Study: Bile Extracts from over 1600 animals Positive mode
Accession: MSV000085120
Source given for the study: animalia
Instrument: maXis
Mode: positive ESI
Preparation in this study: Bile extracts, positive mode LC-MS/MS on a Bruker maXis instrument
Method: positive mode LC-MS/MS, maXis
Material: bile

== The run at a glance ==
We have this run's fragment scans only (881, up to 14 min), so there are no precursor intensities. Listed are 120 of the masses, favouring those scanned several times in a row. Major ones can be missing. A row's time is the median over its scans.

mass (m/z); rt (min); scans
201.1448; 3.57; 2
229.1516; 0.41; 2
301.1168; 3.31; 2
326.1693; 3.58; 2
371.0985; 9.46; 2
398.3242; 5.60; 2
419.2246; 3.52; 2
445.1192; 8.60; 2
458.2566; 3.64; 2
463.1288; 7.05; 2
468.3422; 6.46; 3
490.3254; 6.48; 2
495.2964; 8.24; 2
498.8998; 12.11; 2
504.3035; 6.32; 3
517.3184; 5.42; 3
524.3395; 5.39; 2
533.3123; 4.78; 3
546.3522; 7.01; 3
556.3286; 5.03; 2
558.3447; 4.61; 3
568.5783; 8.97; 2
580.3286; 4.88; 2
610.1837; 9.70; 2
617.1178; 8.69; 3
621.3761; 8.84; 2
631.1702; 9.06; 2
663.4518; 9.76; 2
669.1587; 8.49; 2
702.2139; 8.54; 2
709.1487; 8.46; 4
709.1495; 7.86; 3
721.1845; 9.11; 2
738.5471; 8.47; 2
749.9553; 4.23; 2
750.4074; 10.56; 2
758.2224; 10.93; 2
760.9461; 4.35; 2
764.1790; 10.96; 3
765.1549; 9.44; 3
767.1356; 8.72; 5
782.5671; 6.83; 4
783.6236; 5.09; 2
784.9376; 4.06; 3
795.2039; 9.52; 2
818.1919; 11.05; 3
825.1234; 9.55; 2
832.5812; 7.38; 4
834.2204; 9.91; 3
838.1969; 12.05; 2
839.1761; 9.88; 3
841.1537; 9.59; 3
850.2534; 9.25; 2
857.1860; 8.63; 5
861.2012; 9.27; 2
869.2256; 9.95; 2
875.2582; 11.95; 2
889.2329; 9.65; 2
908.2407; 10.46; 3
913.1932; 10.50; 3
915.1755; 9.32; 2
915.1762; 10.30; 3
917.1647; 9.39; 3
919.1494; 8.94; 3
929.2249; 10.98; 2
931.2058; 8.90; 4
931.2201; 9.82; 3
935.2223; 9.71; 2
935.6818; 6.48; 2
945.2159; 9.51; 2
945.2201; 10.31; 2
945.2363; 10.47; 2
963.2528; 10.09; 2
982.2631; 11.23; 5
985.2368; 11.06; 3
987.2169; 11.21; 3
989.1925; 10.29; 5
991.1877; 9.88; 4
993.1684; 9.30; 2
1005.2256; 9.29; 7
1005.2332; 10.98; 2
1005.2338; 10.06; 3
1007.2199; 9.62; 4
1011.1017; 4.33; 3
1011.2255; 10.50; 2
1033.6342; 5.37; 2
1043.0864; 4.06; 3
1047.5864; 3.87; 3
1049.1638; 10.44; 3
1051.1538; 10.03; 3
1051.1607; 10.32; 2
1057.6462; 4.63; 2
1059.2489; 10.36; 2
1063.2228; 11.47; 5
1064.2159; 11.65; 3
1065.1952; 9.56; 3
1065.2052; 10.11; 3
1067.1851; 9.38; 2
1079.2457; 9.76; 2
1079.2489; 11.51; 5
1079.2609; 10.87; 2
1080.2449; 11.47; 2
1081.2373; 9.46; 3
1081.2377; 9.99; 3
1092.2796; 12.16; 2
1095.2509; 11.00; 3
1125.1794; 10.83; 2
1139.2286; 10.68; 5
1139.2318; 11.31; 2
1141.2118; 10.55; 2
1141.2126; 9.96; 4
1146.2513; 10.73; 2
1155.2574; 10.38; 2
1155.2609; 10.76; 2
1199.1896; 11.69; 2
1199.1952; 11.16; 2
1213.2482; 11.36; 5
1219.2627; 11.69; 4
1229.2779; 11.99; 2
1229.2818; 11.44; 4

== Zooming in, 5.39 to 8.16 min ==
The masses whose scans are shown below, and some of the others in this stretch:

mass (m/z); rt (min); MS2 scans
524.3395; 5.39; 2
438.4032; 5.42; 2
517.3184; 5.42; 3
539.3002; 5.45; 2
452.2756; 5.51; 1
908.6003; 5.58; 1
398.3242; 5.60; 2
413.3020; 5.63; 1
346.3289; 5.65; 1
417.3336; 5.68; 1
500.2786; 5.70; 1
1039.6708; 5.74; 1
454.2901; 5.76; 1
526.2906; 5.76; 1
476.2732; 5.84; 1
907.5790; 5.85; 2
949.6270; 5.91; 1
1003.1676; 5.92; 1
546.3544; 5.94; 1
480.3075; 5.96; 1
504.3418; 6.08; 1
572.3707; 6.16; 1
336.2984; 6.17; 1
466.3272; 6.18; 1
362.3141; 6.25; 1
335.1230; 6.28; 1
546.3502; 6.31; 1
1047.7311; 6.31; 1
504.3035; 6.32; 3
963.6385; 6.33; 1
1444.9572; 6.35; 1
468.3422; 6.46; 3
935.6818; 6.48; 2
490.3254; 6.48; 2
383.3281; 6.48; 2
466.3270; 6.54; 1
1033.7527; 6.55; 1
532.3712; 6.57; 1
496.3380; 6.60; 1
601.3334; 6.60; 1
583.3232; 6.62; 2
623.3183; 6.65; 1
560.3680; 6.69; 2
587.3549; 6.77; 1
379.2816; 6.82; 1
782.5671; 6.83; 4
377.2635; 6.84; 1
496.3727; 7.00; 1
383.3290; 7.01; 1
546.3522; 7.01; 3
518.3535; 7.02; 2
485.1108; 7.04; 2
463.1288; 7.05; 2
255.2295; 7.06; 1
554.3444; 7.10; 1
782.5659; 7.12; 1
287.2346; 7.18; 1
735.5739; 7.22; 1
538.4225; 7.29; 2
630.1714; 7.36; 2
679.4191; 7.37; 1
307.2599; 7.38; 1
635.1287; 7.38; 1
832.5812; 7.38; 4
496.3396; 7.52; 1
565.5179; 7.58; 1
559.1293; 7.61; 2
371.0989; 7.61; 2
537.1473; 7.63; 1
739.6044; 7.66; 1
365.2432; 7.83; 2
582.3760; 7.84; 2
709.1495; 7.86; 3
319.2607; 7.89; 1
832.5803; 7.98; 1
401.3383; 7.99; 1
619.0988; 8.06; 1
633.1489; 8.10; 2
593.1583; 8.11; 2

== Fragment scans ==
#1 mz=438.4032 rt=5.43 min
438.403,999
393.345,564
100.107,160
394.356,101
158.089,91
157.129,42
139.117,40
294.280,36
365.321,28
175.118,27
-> Losses from the precursor: C2H7N to 393.345. Formula candidates: C26H52N3O2+ 0.14.

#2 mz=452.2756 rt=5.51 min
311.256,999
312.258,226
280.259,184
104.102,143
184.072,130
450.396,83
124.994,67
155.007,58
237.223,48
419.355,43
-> Composition C21H43NO7P+; not identified further. Confidence 0.97. Class: Glycerophospholipids. A better scan would help confirm this.
Peak assignments: 311.256 = C19H35O3+ | 184.072 = C5H15NO4P+

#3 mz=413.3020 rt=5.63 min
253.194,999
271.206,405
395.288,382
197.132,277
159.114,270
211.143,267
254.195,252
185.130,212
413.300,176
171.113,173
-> Composition C27H41O3+; not identified further. A better scan would help confirm this.

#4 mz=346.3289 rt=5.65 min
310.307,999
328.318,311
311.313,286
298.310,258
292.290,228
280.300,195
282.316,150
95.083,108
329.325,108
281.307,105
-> Losses from the precursor: H2O to 328.318, 2 H2O to 310.307.

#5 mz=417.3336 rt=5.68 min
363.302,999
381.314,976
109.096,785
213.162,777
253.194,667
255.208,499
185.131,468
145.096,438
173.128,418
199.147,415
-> Composition C27H45O3+; not identified further. A better scan would help confirm this. Some main peaks are unassigned, so the spectrum may be mixed.

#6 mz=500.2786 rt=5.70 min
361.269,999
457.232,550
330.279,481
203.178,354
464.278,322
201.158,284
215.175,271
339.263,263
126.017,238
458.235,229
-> Ion formula probably C25H43NO7P+. A better scan would help confirm this.

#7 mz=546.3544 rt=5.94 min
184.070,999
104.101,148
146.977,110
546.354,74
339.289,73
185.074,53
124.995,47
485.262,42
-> Ion formula probably C28H53NO7P+.

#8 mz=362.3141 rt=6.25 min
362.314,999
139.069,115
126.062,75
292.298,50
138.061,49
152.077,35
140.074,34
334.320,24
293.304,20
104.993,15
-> Ion formula probably C20H41N3NaO+. Another ion of the same compound would help confirm this.

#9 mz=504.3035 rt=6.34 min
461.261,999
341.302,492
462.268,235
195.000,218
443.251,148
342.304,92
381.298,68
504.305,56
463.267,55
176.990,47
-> A weak lead: LPE 18:0, C23H48NO7P, [M+Na]+. Confidence 0.64.
Peak assignments: 504.305 = C23H48NNaO7P+ (precursor) | 461.261 = C21H43NaO7P+ | 443.251 = C21H41NaO6P+ | 381.298 = C21H42NaO4+

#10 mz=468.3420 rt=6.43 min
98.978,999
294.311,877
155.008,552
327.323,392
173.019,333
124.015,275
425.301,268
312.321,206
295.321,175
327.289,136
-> Ion formula probably C23H51NO6P+.

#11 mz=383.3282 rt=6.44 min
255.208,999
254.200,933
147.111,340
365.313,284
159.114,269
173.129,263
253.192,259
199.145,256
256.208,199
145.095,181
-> Ion formula probably C27H43O+. A better scan would help confirm this. Some main peaks are unassigned, so the spectrum may be mixed.

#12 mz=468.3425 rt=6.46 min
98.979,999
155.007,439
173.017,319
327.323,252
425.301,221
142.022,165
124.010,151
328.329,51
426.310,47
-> Composition C23H51NO6P+; not identified further. A better scan would help confirm this. Some main peaks are unassigned, so the spectrum may be mixed.

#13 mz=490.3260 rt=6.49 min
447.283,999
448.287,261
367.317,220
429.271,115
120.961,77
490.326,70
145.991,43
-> Probably LPE O-18:0, C23H50NO6P, as [M+Na]+. Confidence 0.80.
Peak assignments: 490.326 = C23H50NNaO6P+ (precursor) | 447.283 = C21H45NaO6P+ | 429.271 = C21H43NaO5P+ | 367.317 = C21H44NaO3+

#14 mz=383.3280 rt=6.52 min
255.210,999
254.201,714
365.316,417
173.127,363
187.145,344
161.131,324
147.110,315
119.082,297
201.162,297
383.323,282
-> Ion formula probably C27H43O+. A better scan would help confirm this. Some main peaks are unassigned, so the spectrum may be mixed.

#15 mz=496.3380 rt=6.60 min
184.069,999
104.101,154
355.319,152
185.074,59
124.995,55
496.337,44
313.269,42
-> Composition C24H51NO7P+; not identified further. A better scan would help confirm this.

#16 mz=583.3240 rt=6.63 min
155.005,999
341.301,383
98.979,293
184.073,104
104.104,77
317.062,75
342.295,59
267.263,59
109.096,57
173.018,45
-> Ion formula probably C27H52O11P+. Confidence 0.61.
Peak assignments: 317.062 = C9H18O10P+

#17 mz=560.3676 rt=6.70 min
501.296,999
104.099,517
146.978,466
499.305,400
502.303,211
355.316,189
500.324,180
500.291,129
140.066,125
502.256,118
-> A weak lead: PC O-19:0, C27H56NO7P, [M+Na]+. Confidence 0.59.
Peak assignments: 501.296 = C24H47NaO7P+

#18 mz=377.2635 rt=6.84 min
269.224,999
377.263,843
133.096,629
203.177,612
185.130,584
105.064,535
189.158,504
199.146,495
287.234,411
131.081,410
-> A weak lead: MG 18:2, C21H38O4, [M+Na]+. Another ion of the same compound would help confirm this. Confidence 0.59.
Peak assignments: 377.263 = C21H38NaO4+ (precursor) | 287.234 = C18H32NaO+

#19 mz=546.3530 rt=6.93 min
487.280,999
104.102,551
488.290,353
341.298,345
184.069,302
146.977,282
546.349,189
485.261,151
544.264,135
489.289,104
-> Probably LPC 18:0, C26H54NO7P, as [M+Na]+. Confidence 0.83.
Peak assignments: 546.349 = C26H54NNaO7P+ (precursor) | 487.280 = C23H45NaO7P+

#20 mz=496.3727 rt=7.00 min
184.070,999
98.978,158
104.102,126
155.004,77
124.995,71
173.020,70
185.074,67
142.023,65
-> Ion formula probably C25H55NO6P+. A better scan would help confirm this. Some main peaks are unassigned, so the spectrum may be mixed.

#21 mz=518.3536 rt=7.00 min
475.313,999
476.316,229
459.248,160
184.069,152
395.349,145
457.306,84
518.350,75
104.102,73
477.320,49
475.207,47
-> Probably LPE O-20:0, C25H54NO6P, as [M+Na]+. Confidence 0.72.
Peak assignments: 475.313 = C23H49NaO6P+ | 457.306 = C23H47NaO5P+ | 395.349 = C23H48NaO3+

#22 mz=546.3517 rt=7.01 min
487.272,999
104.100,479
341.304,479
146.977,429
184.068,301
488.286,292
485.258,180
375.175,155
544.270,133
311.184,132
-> Composition C26H54NNaO7P+; not identified further. Some main peaks are unassigned, so the spectrum may be mixed.

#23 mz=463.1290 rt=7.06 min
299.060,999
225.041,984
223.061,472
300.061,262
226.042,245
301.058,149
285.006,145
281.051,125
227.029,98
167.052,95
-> Not annotated.

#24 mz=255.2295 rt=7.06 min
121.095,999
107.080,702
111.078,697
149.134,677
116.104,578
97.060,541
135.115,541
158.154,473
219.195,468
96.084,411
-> Ion formula probably C16H31O2+. A better scan would help confirm this. Some main peaks are unassigned, so the spectrum may be mixed.

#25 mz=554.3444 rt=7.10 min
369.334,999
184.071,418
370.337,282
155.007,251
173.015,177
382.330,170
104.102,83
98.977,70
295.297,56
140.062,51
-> Probably LPS 20:0, C26H52NO9P, as [M+H]+. Confidence 0.72.
Peak assignments: 382.330 = C23H44NO3+ | 369.334 = C23H45O3+ | 295.297 = C20H39O+

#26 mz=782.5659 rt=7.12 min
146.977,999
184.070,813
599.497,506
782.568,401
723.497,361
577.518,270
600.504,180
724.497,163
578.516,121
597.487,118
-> Composition C42H82NNaO8P+; not identified further. Confidence 0.97. Class: Glycerophospholipids.
Peak assignments: 782.568 = C42H82NNaO8P+ (precursor) | 723.497 = C39H73NaO8P+ | 600.504 = C33H72NNaO4P+ | 578.516 = C36H68NO4+

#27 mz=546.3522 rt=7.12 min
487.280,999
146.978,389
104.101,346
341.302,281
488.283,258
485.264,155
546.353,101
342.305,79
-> Probably LPC 18:0, C26H54NO7P, as [M+Na]+. Confidence 0.85.
Peak assignments: 546.353 = C26H54NNaO7P+ (precursor) | 487.280 = C23H45NaO7P+ | 341.302 = C21H41O3+

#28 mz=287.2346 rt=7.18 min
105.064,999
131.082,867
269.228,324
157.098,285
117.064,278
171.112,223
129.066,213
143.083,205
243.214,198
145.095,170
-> Ion formula probably C20H31O+. A better scan would help confirm this. Some main peaks are unassigned, so the spectrum may be mixed.

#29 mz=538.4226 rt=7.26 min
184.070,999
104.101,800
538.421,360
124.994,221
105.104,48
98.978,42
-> Ion formula probably C28H61NO6P+. A better scan would help confirm this. Some main peaks are unassigned, so the spectrum may be mixed.

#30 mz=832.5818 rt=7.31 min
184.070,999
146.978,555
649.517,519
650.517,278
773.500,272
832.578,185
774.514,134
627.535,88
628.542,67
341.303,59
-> Ion formula probably C46H84NNaO8P+. Confidence 0.61. Class: Glycerophospholipids.
Peak assignments: 832.578 = C46H84NNaO8P+ (precursor) | 774.514 = C43H76NaO8P+• | 341.303 = C21H41O3+

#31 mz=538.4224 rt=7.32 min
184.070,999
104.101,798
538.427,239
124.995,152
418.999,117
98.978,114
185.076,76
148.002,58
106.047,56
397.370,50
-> Ion formula probably C28H61NO6P+. Some main peaks are unassigned, so the spectrum may be mixed.

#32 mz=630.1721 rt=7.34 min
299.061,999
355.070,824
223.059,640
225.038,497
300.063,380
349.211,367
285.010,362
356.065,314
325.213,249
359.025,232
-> Likely siloxane background ion. Confidence 0.95.

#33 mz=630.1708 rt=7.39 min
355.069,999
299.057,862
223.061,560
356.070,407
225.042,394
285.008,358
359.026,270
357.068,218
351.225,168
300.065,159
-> Likely siloxane background ion. Confidence 0.95.

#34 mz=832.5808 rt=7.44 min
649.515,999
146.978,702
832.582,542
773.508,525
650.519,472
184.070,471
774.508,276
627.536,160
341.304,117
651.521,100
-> Ion formula probably C46H84NNaO8P+. Confidence 0.61. Class: Glycerophospholipids.
Peak assignments: 832.582 = C46H84NNaO8P+ (precursor) | 774.508 = C42H74NNaO8P+ | 773.508 = C43H75NaO8P+ | 341.304 = C21H41O3+

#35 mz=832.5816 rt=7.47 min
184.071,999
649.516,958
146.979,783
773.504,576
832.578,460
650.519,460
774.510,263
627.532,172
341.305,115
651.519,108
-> Ion formula probably C46H84NNaO8P+. Confidence 0.61.
Peak assignments: 832.578 = C46H84NNaO8P+ (precursor) | 774.510 = C43H76NaO8P+• | 773.504 = C43H75NaO8P+ | 341.305 = C21H41O3+

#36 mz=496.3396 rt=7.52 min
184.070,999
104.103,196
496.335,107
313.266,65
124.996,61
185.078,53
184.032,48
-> Composition C24H51NO7P+; not identified further. Another ion of the same compound would help confirm this.

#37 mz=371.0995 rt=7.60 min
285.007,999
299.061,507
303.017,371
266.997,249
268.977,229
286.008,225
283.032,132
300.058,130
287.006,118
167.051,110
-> Likely siloxane background ion. Confidence 0.95.

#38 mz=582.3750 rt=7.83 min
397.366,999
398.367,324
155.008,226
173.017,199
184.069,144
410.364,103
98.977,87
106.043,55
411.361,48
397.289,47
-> A weak lead: LPS 22:0, C28H56NO9P, [M+H]+. Confidence 0.65.
Peak assignments: 410.364 = C25H48NO3+ | 397.366 = C25H49O3+

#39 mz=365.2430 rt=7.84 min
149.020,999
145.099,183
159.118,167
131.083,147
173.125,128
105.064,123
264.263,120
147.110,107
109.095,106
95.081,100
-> By mass alone: 159.118 C12H15+.

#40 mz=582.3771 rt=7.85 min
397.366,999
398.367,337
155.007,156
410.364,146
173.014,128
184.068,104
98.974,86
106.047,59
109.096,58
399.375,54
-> A weak lead: LPS 22:0, C28H56NO9P, [M+H]+. Confidence 0.64.
Peak assignments: 410.364 = C25H48NO3+ | 397.366 = C25H49O3+

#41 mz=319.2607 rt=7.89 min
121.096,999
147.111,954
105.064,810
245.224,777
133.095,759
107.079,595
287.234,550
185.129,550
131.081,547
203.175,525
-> Ion formula probably C21H35O2+. A better scan would help confirm this. Some main peaks are unassigned, so the spectrum may be mixed.

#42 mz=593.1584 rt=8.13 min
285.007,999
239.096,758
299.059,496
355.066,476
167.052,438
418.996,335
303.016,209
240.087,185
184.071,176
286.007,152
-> Likely siloxane background ion. Confidence 0.95.

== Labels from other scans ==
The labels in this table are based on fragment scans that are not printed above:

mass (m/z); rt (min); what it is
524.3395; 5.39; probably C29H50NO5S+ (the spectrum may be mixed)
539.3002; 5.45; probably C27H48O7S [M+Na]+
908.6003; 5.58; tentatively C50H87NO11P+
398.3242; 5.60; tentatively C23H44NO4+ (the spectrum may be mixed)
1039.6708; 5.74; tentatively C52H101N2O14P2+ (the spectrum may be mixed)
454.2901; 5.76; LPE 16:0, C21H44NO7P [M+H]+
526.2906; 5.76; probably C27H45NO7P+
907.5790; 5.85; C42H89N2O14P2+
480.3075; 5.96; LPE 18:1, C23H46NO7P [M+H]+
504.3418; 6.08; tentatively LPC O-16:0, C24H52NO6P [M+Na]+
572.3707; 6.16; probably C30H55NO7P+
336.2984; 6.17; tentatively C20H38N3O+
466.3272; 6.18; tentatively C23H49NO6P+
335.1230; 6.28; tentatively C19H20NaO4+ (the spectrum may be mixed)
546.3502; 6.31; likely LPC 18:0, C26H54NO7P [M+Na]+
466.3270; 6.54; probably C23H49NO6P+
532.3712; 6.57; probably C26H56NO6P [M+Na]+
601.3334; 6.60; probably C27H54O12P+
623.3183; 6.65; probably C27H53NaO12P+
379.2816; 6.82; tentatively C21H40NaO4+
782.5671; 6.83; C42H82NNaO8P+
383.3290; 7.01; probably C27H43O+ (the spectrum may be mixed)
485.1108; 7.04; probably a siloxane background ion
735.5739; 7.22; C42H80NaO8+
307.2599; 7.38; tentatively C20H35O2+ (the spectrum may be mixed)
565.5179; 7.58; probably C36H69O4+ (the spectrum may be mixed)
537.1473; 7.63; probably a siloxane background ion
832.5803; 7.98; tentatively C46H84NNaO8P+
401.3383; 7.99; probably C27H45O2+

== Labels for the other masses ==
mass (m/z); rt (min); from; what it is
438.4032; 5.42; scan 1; unassigned
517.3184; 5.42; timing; probably [M+H]+ of the molecule that gives 539.3002 (C27H48O7S)
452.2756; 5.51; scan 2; probably C21H43NO7P+
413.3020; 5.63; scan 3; probably C27H41O3+
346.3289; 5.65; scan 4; unassigned
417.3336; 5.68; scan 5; probably C27H45O3+ (the spectrum may be mixed)
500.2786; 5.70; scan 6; tentatively C25H43NO7P+
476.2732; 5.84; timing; probably [M+Na]+ of the molecule that gives 454.2901 (LPE 16:0)
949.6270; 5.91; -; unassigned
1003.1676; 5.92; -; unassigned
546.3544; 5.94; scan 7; tentatively C28H53NO7P+
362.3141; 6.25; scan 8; tentatively C20H41N3NaO+
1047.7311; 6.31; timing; probably [2M+H]+ of the molecule that gives 546.3502 (likely LPC 18:0)
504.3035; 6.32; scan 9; tentatively LPE 18:0, C23H48NO7P [M+Na]+
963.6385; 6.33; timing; probably [2M+H]+ of the molecule that gives 504.3035 (tentatively LPE 18:0)
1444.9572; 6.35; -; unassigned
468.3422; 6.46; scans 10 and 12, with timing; probably [M+H]+ of the molecule that gives 490.3254 (likely LPE O-18:0)
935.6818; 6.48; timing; probably [2M+H]+ of the molecule that gives 490.3254 (likely LPE O-18:0)
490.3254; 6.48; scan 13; likely LPE O-18:0, C23H50NO6P [M+Na]+
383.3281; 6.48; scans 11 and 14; tentatively C27H43O+ (the spectrum may be mixed)
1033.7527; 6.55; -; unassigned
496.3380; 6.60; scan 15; probably C24H51NO7P+
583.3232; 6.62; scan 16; tentatively C27H52O11P+
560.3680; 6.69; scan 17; tentatively PC O-19:0, C27H56NO7P [M+Na]+
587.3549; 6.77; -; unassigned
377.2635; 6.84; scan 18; tentatively MG 18:2, C21H38O4 [M+Na]+
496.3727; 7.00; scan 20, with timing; probably [M+H]+ of the molecule that gives 518.3535 (likely LPE O-20:0)
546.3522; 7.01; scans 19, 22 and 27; likely LPC 18:0, C26H54NO7P [M+Na]+
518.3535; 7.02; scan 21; likely LPE O-20:0, C25H54NO6P [M+Na]+
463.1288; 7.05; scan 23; unassigned
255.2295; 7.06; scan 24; tentatively C16H31O2+ (the spectrum may be mixed)
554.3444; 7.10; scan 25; likely LPS 20:0, C26H52NO9P [M+H]+
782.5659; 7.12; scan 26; C42H82NNaO8P+
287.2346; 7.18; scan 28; tentatively C20H31O+ (the spectrum may be mixed)
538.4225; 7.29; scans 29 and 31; tentatively C28H61NO6P+ (the spectrum may be mixed)
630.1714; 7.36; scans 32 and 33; probably a siloxane background ion
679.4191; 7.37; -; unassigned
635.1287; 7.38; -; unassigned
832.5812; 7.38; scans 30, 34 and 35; tentatively C46H84NNaO8P+
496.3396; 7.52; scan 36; probably C24H51NO7P+
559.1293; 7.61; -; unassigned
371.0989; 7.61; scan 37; probably a siloxane background ion
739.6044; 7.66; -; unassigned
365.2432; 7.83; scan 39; unassigned
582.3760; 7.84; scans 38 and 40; tentatively LPS 22:0, C28H56NO9P [M+H]+
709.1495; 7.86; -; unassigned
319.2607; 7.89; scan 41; tentatively C21H35O2+ (the spectrum may be mixed)
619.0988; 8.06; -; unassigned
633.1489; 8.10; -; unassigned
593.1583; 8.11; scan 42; probably a siloxane background ion

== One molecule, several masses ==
- At 5.45 min, 2 masses probably come from one molecule, C27H48O7S: 539.3002 [M+Na]+ and 517.3184 [M+H]+.
- At 5.76 min, 2 masses probably come from one molecule, LPE 16:0 (C21H44NO7P): 454.2901 [M+H]+ and 476.2732 [M+Na]+.
- At 6.31 min, 2 masses probably come from one molecule, likely LPC 18:0 (C26H54NO7P): 546.3502 [M+Na]+ and 1047.7311 [2M+H]+.
- At 6.32 min, 2 masses probably come from one molecule, tentatively LPE 18:0 (C23H48NO7P): 504.3035 [M+Na]+ and 963.6385 [2M+H]+.
- At 6.48 min, 3 masses probably come from one molecule, likely LPE O-18:0 (C23H50NO6P): 490.3254 [M+Na]+, 468.3422 [M+H]+ and 935.6818 [2M+H]+.
- At 7.02 min, 2 masses probably come from one molecule, likely LPE O-20:0 (C25H54NO6P): 518.3535 [M+Na]+ and 496.3727 [M+H]+.